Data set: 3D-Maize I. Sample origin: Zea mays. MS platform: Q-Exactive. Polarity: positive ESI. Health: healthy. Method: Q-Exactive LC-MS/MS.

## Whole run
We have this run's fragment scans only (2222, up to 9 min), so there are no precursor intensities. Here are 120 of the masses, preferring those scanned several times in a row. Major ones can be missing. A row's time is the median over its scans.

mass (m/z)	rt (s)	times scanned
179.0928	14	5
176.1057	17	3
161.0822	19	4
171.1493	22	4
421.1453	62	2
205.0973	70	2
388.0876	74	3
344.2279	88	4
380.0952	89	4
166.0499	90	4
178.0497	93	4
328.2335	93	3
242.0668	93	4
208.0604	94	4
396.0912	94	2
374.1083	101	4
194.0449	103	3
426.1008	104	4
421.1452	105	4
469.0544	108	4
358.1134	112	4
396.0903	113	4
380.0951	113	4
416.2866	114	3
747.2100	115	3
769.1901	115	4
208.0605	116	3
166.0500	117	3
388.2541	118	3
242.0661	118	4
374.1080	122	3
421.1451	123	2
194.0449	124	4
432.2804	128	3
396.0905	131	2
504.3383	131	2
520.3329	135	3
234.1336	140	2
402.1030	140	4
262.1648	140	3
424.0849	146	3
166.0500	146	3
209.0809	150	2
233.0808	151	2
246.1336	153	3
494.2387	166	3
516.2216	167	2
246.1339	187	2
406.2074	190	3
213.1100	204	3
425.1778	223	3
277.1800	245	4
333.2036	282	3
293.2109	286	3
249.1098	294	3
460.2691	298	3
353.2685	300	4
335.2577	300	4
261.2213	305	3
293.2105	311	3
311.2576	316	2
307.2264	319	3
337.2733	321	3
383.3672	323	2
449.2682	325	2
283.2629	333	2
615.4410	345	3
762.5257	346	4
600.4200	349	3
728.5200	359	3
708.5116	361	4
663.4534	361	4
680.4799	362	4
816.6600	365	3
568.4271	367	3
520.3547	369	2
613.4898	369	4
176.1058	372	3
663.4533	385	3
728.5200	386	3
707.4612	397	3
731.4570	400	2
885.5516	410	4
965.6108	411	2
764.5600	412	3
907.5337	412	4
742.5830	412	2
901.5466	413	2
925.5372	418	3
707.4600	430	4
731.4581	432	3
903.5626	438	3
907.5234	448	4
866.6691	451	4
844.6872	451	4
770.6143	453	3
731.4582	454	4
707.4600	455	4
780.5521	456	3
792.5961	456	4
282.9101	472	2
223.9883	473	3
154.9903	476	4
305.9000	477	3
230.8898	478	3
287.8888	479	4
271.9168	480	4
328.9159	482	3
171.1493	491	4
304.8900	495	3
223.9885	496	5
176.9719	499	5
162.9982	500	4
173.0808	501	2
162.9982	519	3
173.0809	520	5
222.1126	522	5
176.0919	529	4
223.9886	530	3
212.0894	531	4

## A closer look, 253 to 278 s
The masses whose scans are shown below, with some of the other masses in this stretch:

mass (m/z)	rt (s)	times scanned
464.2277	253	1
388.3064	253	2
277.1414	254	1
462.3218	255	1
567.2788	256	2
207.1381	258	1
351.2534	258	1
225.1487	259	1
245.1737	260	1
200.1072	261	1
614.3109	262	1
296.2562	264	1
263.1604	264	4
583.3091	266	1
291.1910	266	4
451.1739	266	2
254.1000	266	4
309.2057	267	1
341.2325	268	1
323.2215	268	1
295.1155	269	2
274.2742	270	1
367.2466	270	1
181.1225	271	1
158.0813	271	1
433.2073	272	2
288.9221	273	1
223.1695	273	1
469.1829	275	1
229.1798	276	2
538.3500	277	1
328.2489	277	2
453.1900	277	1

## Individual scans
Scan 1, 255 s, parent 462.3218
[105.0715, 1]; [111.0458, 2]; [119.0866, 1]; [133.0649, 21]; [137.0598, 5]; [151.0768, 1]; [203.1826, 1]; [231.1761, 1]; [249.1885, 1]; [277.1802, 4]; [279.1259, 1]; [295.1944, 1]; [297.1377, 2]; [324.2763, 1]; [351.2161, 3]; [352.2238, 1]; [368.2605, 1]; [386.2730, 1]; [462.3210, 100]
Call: Peaks explained: 351.2161 C20H31O5+, 277.1802 C17H25O3+, 231.1761 C16H23O+, 137.0598 C8H9O2+, 133.0649 C9H9O+. Tentative composition C27H44NO5+. Estimated probability 0.81.

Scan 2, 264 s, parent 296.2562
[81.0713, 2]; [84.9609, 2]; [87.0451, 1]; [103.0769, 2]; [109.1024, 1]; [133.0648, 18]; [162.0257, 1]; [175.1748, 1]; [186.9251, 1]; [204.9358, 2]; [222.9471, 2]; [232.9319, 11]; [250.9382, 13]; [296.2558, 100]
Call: Tentative composition C16H35NNaO2+. Another ion of the same compound would help confirm this.

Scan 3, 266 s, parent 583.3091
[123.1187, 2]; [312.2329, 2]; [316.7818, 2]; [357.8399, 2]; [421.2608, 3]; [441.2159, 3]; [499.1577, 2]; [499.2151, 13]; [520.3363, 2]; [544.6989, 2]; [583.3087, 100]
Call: Ion formula C28H48NaO11+; adduct and structure open. Another ion of the same compound would help confirm this.

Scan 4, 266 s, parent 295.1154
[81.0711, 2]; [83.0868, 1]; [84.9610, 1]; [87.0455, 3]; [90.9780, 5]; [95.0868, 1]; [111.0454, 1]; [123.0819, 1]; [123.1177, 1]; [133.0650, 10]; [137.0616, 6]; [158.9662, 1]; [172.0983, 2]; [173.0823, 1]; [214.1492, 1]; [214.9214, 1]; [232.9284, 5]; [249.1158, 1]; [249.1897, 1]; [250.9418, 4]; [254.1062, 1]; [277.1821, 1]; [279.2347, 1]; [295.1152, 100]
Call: Tentative composition C13H20NaO6+. Another ion of the same compound would help confirm this.

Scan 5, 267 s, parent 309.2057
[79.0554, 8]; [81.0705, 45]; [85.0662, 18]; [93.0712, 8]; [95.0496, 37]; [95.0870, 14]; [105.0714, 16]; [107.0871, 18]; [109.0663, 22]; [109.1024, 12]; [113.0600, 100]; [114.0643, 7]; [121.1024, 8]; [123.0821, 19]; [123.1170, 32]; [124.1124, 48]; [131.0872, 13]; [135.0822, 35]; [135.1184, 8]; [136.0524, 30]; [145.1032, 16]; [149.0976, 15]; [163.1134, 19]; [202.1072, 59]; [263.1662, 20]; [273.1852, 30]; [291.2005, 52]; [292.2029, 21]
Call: Peaks explained: 113.0600 C6H9O2+, 81.0705 C6H9+. Ion formula C18H29O4+; adduct and structure open.

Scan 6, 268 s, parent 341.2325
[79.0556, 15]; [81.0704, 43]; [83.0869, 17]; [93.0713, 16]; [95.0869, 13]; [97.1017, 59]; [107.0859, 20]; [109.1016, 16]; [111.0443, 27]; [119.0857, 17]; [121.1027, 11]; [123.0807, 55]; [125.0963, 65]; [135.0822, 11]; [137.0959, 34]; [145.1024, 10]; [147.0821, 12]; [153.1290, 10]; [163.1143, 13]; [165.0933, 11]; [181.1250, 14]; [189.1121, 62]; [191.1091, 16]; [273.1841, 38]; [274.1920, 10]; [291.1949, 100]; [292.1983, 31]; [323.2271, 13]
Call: Assigned ions: 189.1121 C9H17O4+, 125.0963 C8H13O+, 97.1017 C7H13+. Ion formula C19H33O5+; adduct and structure open. Estimated probability 0.99.

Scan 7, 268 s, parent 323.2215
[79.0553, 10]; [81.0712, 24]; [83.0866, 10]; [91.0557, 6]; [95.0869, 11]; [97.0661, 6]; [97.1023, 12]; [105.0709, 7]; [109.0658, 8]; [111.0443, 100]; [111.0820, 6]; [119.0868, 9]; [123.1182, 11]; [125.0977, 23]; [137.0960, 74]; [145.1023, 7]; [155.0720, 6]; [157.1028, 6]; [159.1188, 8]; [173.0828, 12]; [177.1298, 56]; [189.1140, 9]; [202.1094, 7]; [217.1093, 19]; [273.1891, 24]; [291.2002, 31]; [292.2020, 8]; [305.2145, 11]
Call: Ion formula C19H31O4+; adduct and structure open. Another ion of the same compound would help confirm this.

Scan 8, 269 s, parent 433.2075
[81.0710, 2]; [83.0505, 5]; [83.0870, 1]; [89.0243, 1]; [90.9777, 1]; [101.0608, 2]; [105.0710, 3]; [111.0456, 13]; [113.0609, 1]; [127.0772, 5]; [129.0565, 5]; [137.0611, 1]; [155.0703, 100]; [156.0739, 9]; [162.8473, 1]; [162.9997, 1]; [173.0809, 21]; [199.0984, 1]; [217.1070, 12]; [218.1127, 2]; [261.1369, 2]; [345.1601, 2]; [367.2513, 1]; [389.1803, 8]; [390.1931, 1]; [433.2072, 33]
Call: Tentatively 1,4,7,14,17,20-hexaoxacyclohexacosane-8,13,21,26-tetrone, O=C1CCCCC(=O)OCCOCCOC(=O)CCCCC(=O)OCCOCCO1 or a related isomer (C20H32O10, [M+H]+). Estimated probability 0.50. Class: Carboxylic acids and derivatives. A better scan would help confirm this.
Possible structures for C20H32O10 [M+H]+ (probability):
  0.30 1,4,7,14,17,20-hexaoxacyclohexacosane-8,13,21,26-tetrone, O=C1CCCCC(=O)OCCOCCOC(=O)CCCCC(=O)OCCOCCO1
  0.70 other

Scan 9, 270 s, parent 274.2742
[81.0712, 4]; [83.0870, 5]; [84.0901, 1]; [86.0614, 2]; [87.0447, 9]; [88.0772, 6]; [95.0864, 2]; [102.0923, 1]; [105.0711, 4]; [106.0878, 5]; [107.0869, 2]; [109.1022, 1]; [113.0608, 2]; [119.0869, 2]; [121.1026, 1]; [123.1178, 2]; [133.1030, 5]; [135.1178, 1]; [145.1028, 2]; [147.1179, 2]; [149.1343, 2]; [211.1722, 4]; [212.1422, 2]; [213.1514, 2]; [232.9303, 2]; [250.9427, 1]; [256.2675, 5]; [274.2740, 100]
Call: Assigned product ions: 123.1178 C9H15+, 95.0864 C7H11+, 87.0447 C4H7O2+. Ion formula C16H36NO2+; adduct and structure open.

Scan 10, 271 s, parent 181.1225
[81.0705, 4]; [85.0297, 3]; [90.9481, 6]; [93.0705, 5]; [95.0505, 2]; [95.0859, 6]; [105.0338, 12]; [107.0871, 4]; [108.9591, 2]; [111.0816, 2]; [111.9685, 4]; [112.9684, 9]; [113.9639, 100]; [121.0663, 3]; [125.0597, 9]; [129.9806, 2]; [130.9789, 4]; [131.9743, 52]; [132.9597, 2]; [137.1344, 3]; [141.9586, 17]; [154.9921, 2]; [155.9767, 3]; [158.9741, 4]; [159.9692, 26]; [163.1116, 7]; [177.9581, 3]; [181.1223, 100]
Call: Ion formula C11H17O2+; adduct and structure open. A better scan would help confirm this. Much of the strong signal is not assigned to this ion.

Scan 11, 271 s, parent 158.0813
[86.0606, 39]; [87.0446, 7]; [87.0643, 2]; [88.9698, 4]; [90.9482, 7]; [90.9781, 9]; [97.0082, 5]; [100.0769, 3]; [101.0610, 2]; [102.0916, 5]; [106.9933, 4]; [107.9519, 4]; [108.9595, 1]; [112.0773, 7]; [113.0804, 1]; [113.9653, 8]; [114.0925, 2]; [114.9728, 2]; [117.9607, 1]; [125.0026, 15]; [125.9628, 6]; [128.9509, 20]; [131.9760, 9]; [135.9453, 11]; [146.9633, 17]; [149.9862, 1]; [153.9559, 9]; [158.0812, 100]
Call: Ion formula C7H12NO3+; adduct and structure open. Another ion of the same compound would help confirm this.

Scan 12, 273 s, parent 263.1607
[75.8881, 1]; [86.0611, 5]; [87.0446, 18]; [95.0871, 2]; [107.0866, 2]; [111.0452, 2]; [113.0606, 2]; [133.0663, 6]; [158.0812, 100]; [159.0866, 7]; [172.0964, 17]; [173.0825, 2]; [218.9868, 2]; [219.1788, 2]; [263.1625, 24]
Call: Tentative composition C11H23N2O5+. A better scan would help confirm this. Estimated probability 0.77.

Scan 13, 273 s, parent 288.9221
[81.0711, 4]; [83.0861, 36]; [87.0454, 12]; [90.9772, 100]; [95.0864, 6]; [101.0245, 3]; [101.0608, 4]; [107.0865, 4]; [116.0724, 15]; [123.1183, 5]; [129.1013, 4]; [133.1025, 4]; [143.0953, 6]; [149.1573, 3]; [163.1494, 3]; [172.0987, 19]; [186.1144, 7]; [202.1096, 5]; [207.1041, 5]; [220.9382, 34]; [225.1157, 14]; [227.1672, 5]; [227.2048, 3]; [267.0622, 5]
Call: Fragments with one fitting formula: 83.0861 C6H11+.

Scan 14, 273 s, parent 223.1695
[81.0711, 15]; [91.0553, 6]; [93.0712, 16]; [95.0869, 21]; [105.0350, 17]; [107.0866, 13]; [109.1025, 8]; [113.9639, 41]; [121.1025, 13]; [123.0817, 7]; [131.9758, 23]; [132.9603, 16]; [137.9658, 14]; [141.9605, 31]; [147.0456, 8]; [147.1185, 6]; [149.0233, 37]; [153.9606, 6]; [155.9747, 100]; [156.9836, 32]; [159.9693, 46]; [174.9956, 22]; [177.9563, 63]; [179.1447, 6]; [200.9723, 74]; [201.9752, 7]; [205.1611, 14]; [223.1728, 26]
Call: Peaks explained: 121.1025 C9H13+, 81.0711 C6H9+. Tentative composition C14H23O2+. Much of the strong signal is not assigned to this ion.

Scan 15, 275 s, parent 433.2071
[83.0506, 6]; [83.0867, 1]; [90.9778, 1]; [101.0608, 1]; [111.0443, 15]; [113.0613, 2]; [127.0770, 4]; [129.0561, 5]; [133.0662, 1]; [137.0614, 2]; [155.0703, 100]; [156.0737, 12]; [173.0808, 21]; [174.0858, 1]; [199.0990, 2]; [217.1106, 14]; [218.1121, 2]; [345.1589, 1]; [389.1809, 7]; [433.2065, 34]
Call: Tentative composition C20H33O10+. Another ion of the same compound would help confirm this. Estimated probability 0.76.

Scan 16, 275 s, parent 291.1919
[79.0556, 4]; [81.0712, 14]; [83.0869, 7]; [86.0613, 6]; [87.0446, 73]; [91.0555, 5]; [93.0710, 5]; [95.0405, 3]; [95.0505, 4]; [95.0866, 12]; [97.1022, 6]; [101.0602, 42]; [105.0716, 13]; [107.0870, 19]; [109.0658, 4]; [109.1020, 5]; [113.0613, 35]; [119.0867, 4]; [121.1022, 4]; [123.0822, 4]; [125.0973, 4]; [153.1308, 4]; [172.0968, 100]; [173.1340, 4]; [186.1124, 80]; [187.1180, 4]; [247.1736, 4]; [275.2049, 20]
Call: Formula candidates: C13H27N2O5+ 0.17. Fragments with one fitting formula: 101.0602 C5H9O2+, 87.0446 C4H7O2+.

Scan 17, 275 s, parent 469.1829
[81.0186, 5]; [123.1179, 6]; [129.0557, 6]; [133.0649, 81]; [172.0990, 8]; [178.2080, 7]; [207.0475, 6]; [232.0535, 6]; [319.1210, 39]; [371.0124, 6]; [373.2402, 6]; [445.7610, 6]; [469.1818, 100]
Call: Fragments with one fitting formula: 129.0557 C6H9O3+.

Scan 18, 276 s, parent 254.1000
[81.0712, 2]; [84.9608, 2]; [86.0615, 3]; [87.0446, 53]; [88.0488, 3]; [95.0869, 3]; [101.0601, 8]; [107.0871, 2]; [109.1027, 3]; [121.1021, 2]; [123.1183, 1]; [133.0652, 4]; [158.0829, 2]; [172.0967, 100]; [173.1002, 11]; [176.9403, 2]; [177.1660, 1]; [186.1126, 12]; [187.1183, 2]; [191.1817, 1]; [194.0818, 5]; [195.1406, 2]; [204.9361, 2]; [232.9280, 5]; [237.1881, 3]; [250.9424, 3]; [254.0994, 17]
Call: Assigned product ions: 172.0967 C8H14NO3+, 87.0446 C4H7O2+. [M+Na]+ of C10H17NO5; best candidate, uncertain: 2-[acetyl(2-acetyloxyethyl)amino]ethyl acetate, CC(=O)OCCN(CCOC(C)=O)C(C)=O. Estimated probability 0.63. Class: Carboxylic acids and derivatives.
Possible structures for C10H17NO5 [M+Na]+ (probability):
  0.63 2-[acetyl(2-acetyloxyethyl)amino]ethyl acetate, CC(=O)OCCN(CCOC(C)=O)C(C)=O
  0.37 other

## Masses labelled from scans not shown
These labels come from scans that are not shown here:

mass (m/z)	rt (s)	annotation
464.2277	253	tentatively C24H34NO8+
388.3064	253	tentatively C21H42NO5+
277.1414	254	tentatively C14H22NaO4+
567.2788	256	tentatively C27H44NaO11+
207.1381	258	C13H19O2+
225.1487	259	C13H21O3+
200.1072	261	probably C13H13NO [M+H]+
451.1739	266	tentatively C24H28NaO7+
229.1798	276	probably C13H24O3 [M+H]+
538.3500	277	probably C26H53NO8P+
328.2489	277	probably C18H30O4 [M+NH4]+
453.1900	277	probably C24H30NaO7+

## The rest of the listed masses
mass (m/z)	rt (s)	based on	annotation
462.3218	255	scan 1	tentatively C27H44NO5+
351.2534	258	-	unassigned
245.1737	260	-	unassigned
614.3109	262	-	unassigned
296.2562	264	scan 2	tentatively C16H35NNaO2+
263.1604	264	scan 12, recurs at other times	tentatively C11H23N2O5+ (perhaps background, or a peak's tail)
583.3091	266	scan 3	probably C28H48NaO11+
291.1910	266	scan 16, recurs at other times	unassigned (perhaps background, or a peak's tail)
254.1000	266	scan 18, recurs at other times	tentatively 2-[acetyl(2-acetyloxyethyl)amino]ethyl acetate, C10H17NO5 [M+Na]+, usually a lab contaminant (perhaps background, or a peak's tail)
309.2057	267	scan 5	probably C18H29O4+
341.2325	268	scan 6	C19H33O5+
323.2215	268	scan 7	probably C19H31O4+
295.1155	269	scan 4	tentatively C13H20NaO6+
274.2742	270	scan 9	probably C16H36NO2+
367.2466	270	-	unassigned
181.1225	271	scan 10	probably C11H17O2+ (the spectrum may be mixed)
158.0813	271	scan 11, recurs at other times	probably C7H12NO3+ (perhaps background, or a peak's tail)
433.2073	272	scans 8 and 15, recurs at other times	tentatively 1,4,7,14,17,20-hexaoxacyclohexacosane-8,13,21,26-tetrone or an isomer, C20H32O10 [M+H]+, usually a lab contaminant (perhaps background, or a peak's tail)
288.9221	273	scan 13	unassigned
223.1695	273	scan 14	tentatively C14H23O2+ (the spectrum may be mixed)
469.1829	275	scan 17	unassigned